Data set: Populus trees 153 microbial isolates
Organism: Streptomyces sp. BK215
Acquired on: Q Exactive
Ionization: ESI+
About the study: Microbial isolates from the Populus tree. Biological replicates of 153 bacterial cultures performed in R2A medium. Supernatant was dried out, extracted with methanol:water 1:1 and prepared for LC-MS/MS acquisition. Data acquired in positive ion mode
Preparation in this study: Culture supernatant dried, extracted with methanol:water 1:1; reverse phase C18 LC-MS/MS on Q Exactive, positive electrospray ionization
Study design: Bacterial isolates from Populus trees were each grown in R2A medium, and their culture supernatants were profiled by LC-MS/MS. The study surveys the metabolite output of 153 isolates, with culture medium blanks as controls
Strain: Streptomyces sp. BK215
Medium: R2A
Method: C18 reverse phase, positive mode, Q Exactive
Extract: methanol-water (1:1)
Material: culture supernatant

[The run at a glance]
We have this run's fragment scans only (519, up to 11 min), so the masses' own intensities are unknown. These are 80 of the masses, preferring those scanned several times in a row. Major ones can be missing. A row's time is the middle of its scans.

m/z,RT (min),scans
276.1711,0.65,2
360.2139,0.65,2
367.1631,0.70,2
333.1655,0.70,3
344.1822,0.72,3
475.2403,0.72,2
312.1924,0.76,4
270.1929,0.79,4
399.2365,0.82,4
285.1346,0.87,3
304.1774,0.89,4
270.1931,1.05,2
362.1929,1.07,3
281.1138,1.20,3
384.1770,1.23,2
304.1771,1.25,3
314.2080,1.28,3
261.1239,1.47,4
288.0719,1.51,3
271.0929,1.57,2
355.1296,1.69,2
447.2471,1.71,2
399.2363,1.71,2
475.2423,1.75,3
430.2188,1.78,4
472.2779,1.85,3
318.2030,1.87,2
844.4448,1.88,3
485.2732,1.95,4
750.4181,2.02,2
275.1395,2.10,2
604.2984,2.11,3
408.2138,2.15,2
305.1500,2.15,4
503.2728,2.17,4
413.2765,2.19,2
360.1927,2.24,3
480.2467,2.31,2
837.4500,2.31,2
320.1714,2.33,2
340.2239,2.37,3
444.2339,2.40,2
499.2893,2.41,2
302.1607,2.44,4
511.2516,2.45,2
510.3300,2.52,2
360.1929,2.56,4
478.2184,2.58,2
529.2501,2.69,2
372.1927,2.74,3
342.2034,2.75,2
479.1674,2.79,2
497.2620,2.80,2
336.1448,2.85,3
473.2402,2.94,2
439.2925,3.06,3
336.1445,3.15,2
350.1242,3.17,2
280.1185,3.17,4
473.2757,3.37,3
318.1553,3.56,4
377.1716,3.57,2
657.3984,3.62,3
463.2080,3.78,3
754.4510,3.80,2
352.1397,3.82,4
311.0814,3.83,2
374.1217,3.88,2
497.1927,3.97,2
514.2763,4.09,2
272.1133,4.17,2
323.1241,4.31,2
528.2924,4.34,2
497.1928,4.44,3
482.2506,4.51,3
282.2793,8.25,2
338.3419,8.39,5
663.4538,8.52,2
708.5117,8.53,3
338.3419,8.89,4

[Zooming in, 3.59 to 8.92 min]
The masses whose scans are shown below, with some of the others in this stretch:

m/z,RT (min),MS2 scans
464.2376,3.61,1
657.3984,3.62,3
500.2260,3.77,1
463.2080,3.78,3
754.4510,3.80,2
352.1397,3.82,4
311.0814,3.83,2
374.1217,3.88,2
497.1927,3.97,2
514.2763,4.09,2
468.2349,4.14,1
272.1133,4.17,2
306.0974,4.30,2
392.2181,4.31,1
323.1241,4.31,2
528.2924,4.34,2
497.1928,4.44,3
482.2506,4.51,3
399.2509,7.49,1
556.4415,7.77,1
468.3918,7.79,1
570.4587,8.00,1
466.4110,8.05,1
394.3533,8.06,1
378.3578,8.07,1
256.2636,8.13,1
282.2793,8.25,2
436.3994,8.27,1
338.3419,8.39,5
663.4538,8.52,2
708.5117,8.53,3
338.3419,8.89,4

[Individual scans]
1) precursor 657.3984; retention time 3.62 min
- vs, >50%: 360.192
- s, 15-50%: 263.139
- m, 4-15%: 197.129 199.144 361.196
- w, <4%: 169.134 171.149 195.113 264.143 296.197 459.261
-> Likely CC(C)C(N)C(=O)NC(C(=O)NC(C(=O)N1CCCC1C(=O)N1CCCC1C(=O)NC(Cc1ccccc1)C(=O)O)C(C)C)C(C)C or a close isomer (C34H52N6O7, [M+H]+). Confidence 0.72.
Peak assignments:
- 197.129 C10H17N2O2+
- 199.144 C10H19N2O2+
- 263.139 C14H19N2O3+
- 360.192 C19H26N3O4+

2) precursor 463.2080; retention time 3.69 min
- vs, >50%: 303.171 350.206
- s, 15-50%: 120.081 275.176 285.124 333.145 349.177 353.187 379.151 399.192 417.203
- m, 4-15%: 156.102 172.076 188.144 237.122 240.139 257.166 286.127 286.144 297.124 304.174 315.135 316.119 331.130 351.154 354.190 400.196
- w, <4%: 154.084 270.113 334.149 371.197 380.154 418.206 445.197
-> Likely formula C23H30N2O8 ([M+H]+, ion C23H31N2O8+). Confidence 0.98.
Peak assignments:
- 156.102 C8H14NO2+
- 172.076 C11H10NO+
- 188.144 C13H18N+
- 240.139 C16H18NO+
- 257.166 C16H21N2O+
- 275.176 C16H23N2O2+ (C7H8O6 lost)
- 285.124 C16H17N2O3+ (C7H14O5 lost)
- 286.144 C17H20NO3+ (C6H11NO5 lost)
- 297.124 C17H17N2O3+ (C6H14O5 lost)
- 303.171 C17H23N2O3+ (C6H8O5 lost)
- 315.135 C17H19N2O4+ (C6H12O4 lost)
- 316.119 C17H18NO5+ (C6H13NO3 lost)
- 331.130 C17H19N2O5+ (C6H12O3 lost)
- 333.145 C17H21N2O5+ (C6H10O3 lost)
- 349.177 C18H25N2O5+ (C5H6O3 lost)
- 353.187 C21H25N2O3+ (C2H6O5 lost)
- 379.151 C18H23N2O7+ (C5H8O lost)
- 399.192 C22H27N2O5+ (CH2O2 + H2O lost)
- 417.203 C22H29N2O6+ (CH2O2 lost)

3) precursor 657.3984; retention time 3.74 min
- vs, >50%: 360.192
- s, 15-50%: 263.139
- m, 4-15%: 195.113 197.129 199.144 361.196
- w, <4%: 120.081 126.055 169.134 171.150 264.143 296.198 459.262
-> Likely CC(C)C(N)C(=O)NC(C(=O)NC(C(=O)N1CCCC1C(=O)N1CCCC1C(=O)NC(Cc1ccccc1)C(=O)O)C(C)C)C(C)C or a close isomer (C34H52N6O7, [M+H]+). Confidence 0.72.
Peak assignments:
- 195.113 C10H15N2O2+
- 197.129 C10H17N2O2+
- 199.144 C10H19N2O2+
- 263.139 C14H19N2O3+
- 360.192 C19H26N3O4+

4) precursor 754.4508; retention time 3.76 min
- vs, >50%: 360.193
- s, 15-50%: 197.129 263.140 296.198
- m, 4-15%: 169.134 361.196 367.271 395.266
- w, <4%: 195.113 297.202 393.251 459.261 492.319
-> Likely formula C39H59N7O8 ([M+H]+, ion C39H60N7O8+). Confidence 0.88.
Peak assignments:
- 169.134 C9H17N2O+
- 197.129 C10H17N2O2+
- 263.140 C14H19N2O3+
- 296.198 C15H26N3O3+
- 367.271 C19H35N4O3+
- 395.266 C20H35N4O4+
Ranked candidates for C39H59N7O8 [M+H]+:
- CC(C)C(N)C(=O)N1CCCC1C(=O)NC(C(=O)NC(C(=O)N1CCCC1C(=O)N1CCCC1C(=O)NC(Cc1ccccc1)C(=O)O)C(C)C)C(C)C (in silico) 0.12
- something else 0.88

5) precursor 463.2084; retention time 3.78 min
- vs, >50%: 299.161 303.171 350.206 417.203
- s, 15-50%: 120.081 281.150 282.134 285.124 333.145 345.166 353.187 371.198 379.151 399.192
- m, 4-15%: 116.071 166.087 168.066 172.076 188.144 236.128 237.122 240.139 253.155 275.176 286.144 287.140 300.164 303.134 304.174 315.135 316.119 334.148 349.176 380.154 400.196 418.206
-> Likely formula C23H30N2O8 ([M+H]+, ion C23H31N2O8+). Confidence 0.97.
Peak assignments:
- 116.071 C5H10NO2+
- 166.087 C9H12NO2+
- 168.066 C8H10NO3+
- 172.076 C11H10NO+
- 188.144 C13H18N+
- 236.128 C13H18NO3+
- 240.139 C16H18NO+
- 253.155 C13H21N2O3+
- 275.176 C16H23N2O2+ (C7H8O6 lost)
- 281.150 C14H21N2O4+ (C9H10O4 lost)
- 282.134 C14H20NO5+ (C9H11NO3 lost)
- 285.124 C16H17N2O3+ (C7H14O5 lost)
- 286.144 C17H20NO3+ (C6H11NO5 lost)
- 287.140 C16H19N2O3+ (C7H12O5 lost)
- 299.161 C14H23N2O5+ (C9H8O3 lost)
- 303.134 C16H19N2O4+ (C7H12O4 lost)
- 303.171 C17H23N2O3+ (C6H8O5 lost)
- 315.135 C17H19N2O4+ (C6H12O4 lost)
- 316.119 C17H18NO5+ (C6H13NO3 lost)
- 333.145 C17H21N2O5+ (C6H10O3 lost)
- 345.166 C15H25N2O7+ (C8H6O lost)
- 349.176 C18H25N2O5+ (C5H6O3 lost)
- 353.187 C21H25N2O3+ (C2H6O5 lost)
- 371.198 C21H27N2O4+ (C2H4O4 lost)
- 379.151 C18H23N2O7+ (C5H8O lost)
- 399.192 C22H27N2O5+ (CH2O2 + H2O lost)
- 417.203 C22H29N2O6+ (CH2O2 lost)

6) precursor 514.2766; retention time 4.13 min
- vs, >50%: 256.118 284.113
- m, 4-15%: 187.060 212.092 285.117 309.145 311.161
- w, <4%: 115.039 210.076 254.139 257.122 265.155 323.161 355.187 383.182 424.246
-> Ranked ion formulas (unconfirmed): C24H40N3O9+, score 0.08. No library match.

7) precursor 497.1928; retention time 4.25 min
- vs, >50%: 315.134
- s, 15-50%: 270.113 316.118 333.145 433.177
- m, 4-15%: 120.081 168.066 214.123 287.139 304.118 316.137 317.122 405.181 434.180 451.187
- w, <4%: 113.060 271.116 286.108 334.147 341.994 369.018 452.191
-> Likely formula C26H28N2O8 ([M+H]+, ion C26H29N2O8+). Confidence 0.86. Class: Carboxylic acids and derivatives.
Peak assignments:
- 168.066 C8H10NO3+
- 214.123 C14H16NO+
- 270.113 C16H16NO3+
- 287.139 C16H19N2O3+
- 304.118 C16H18NO5+ (C10H11NO3 lost)
- 315.134 C17H19N2O4+ (C9H10O4 lost)
- 316.118 C17H18NO5+ (C9H11NO3 lost)
- 333.145 C17H21N2O5+ (C9H8O3 lost)
- 405.181 C24H25N2O4+ (C2H4O4 lost)
- 433.177 C25H25N2O5+ (CH2O2 + H2O lost)
- 451.187 C25H27N2O6+ (CH2O2 lost)

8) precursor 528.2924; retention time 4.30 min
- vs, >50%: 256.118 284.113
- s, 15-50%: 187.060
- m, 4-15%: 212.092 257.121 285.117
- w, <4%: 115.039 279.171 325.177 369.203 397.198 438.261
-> Tentative composition C25H42N3O9+. Another ion of the same compound would help confirm this. Confidence 0.62.
Peak assignments:
- 187.060 C8H11O5+
- 212.092 C10H14NO4+
- 256.118 C12H18NO5+
- 284.113 C13H18NO6+

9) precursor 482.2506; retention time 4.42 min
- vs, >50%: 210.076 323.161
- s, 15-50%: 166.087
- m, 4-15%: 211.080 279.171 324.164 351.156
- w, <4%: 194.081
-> Low-mass fragments fit 166.087 C9H12NO2+. Ranked ion formulas (unconfirmed): C23H36N3O8+, score 0.22. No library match.

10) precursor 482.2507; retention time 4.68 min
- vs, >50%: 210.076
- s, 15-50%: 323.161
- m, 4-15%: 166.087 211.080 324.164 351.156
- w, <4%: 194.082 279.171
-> Low-mass fragments fit 166.087 C9H12NO2+. Ranked ion formulas (unconfirmed): C23H36N3O8+, score 0.20. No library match.

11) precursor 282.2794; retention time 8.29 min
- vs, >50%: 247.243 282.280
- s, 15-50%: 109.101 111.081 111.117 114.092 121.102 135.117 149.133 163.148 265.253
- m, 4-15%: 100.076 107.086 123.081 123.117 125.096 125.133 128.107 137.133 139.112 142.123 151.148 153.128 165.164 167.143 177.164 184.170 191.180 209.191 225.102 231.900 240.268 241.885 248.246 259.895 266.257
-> A weak lead: FA 18:1 amide, C18H35NO, [M+H]+. Confidence 0.51.
Peak assignments:
- 100.076 C5H10NO+ (C13H26 lost)
- 107.086 C8H11+
- 109.101 C8H13+ (C10H23NO lost)
- 111.081 C7H11O+ (C11H25N lost)
- 111.117 C8H15+ (C10H21NO lost)
- 114.092 C6H12NO+ (C12H24 lost)
- 121.102 C9H13+
- 123.081 C8H11O+
- 123.117 C9H15+ (C9H21NO lost)
- 125.096 C8H13O+ (C10H23N lost)
- 125.133 C9H17+ (C9H19NO lost)
- 128.107 C7H14NO+ (C11H22 lost)
- 135.117 C10H15+
- 137.133 C10H17+ (C8H19NO lost)
- 139.112 C9H15O+ (C9H21N lost)
- 142.123 C8H16NO+ (C10H20 lost)
- 149.133 C11H17+
- 151.148 C11H19+ (C7H17NO lost)
- 153.128 C10H17O+ (C8H19N lost)
- 165.164 C12H21+ (C6H15NO lost)
- 167.143 C11H19O+ (C7H17N lost)
- 184.170 C11H22NO+ (C7H14 lost)
- 209.191 C14H25O+ (C4H11N lost)
- 240.268 C16H34N+ (C2H2O lost)
- 247.243 C18H31+ (H2O + NH3 lost)
- 265.253 C18H33O+ (NH3 lost)
- 282.280 C18H36NO+ (precursor)

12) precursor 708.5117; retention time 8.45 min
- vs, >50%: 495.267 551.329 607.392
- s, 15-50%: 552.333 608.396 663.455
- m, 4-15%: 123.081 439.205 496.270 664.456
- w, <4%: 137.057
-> Precursor loses C2H7N to 663.455. Low-mass fragments fit 123.081 C8H11O+. No formula scored well. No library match.

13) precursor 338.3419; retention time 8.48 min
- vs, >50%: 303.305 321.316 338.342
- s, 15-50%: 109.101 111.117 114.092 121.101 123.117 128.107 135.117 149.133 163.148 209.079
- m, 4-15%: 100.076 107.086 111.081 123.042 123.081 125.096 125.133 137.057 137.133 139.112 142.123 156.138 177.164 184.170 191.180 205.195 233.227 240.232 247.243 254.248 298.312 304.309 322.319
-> Probably FA 22:1 amide, C22H43NO, as [M+H]+. Confidence 0.89.
Peak assignments:
- 100.076 C5H10NO+
- 107.086 C8H11+
- 109.101 C8H13+
- 111.081 C7H11O+
- 111.117 C8H15+
- 114.092 C6H12NO+
- 121.101 C9H13+
- 123.081 C8H11O+
- 123.117 C9H15+
- 125.096 C8H13O+
- 125.133 C9H17+
- 128.107 C7H14NO+
- 135.117 C10H15+
- 137.133 C10H17+
- 139.112 C9H15O+ (C13H29N lost)
- 142.123 C8H16NO+ (C14H28 lost)
- 149.133 C11H17+
- 156.138 C9H18NO+ (C13H26 lost)
- 163.148 C12H19+
- 177.164 C13H21+
- 184.170 C11H22NO+ (C11H22 lost)
- 240.232 C15H30NO+ (C7H14 lost)
- 254.248 C16H32NO+ (C6H12 lost)
- 298.312 C19H40NO+ (C3H4 lost)
- 303.305 C22H39+ (H2O + NH3 lost)
- 321.316 C22H41O+ (NH3 lost)
- 338.342 C22H44NO+ (precursor)

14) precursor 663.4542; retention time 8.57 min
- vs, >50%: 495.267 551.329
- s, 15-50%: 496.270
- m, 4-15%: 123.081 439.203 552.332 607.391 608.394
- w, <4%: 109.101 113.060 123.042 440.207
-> [M+H]+ of C42H63O4P, probably Tris(2,4-di-tert-butylphenyl)phosphate, CC(C)(C)c1ccc(OP(=O)(Oc2ccc(C(C)(C)C)cc2C(C)(C)C)Oc2ccc(C(C)(C)C)cc2C(C)(C)C)c(C(C)(C)C)c1. Confidence 0.83.
Peak assignments:
- 123.081 C8H11O+
- 439.203 C26H32O4P+
- 495.267 C30H40O4P+ (C12H24 lost)
- 551.329 C34H48O4P+ (C8H16 lost)
- 607.391 C38H56O4P+ (C4H8 lost)
Ranked candidates for C42H63O4P [M+H]+:
- Tris(2,4-di-tert-butylphenyl)phosphate, CC(C)(C)c1ccc(OP(=O)(Oc2ccc(C(C)(C)C)cc2C(C)(C)C)Oc2ccc(C(C)(C)C)cc2C(C)(C)C)c(C(C)(C)C)c1 0.83
- something else 0.17

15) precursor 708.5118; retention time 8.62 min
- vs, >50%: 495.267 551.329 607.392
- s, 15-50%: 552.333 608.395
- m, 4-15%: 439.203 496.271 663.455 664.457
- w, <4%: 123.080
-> Precursor loses C2H7N to 663.455. Ranked ion formulas (unconfirmed): C44H71NO4P+, score 0.18. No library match.

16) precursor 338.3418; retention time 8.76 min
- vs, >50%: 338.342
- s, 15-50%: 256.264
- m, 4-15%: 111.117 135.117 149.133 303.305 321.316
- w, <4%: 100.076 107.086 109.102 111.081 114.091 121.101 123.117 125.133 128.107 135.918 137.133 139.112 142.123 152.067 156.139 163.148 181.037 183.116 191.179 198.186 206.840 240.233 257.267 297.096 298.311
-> Likely formula C22H43NO ([M+H]+, ion C22H44NO+). Confidence 0.93.
Peak assignments:
- 100.076 C5H10NO+
- 107.086 C8H11+
- 109.102 C8H13+
- 111.081 C7H11O+
- 111.117 C8H15+
- 114.091 C6H12NO+
- 121.101 C9H13+
- 123.117 C9H15+
- 125.133 C9H17+
- 128.107 C7H14NO+
- 135.117 C10H15+
- 137.133 C10H17+
- 139.112 C9H15O+ (C13H29N lost)
- 149.133 C11H17+
- 163.148 C12H19+
- 198.186 C12H24NO+ (C10H20 lost)
- 240.233 C15H30NO+ (C7H14 lost)
- 256.264 C16H34NO+ (C6H10 lost)
- 298.311 C19H40NO+ (C3H4 lost)
- 303.305 C22H39+ (H2O + NH3 lost)
- 321.316 C22H41O+ (NH3 lost)
- 338.342 C22H44NO+ (precursor)

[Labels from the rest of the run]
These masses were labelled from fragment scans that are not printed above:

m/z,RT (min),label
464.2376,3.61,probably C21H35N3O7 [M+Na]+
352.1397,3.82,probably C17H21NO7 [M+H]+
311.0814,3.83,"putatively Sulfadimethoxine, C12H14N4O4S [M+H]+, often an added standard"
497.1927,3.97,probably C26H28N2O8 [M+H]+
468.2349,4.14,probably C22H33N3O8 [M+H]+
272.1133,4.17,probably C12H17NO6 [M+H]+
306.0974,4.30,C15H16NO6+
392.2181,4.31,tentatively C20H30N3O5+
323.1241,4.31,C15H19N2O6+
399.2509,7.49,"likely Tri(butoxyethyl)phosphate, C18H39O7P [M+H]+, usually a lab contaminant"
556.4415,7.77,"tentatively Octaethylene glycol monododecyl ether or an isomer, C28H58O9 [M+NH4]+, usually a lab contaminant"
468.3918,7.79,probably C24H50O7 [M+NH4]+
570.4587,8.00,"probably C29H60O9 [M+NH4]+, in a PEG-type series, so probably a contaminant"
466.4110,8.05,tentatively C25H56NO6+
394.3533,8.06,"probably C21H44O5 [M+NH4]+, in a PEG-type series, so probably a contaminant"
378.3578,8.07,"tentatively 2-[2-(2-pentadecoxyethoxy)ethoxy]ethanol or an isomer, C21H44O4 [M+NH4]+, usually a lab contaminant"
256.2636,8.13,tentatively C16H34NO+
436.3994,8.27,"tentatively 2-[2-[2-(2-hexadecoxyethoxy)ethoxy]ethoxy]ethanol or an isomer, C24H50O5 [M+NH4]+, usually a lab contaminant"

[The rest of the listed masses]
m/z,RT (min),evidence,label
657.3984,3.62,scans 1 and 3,"likely CC(C)C(N)C(=O)NC(C(=O)NC(C(=O)N1CCCC1C(=O)N1CCCC1C(=O)NC(Cc1ccccc1)C(=O)O)C(C)C)C(C)C or an isomer, C34H52N6O7 [M+H]+"
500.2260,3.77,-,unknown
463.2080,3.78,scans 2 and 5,probably C23H30N2O8 [M+H]+
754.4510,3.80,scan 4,probably C39H59N7O8 [M+H]+
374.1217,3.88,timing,probably [M+Na]+ of the molecule that gives 352.1397 (C17H21NO7)
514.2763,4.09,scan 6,unknown
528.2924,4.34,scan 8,tentatively C25H42N3O9+
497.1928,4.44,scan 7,probably C26H28N2O8 [M+H]+
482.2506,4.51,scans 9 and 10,unknown
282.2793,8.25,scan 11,"tentatively FA 18:1 amide, C18H35NO [M+H]+, usually a lab contaminant"
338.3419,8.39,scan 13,"likely FA 22:1 amide, C22H43NO [M+H]+, usually a lab contaminant"
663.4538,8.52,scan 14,"likely Tris(2,4-di-tert-butylphenyl)phosphate, C42H63O4P [M+H]+, usually a lab contaminant"
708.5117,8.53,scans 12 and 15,unknown
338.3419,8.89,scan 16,probably C22H43NO [M+H]+

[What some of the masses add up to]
- At 3.82 min, 2 masses probably come from one molecule, C17H21NO7: 352.1397 [M+H]+ and 374.1217 [M+Na]+.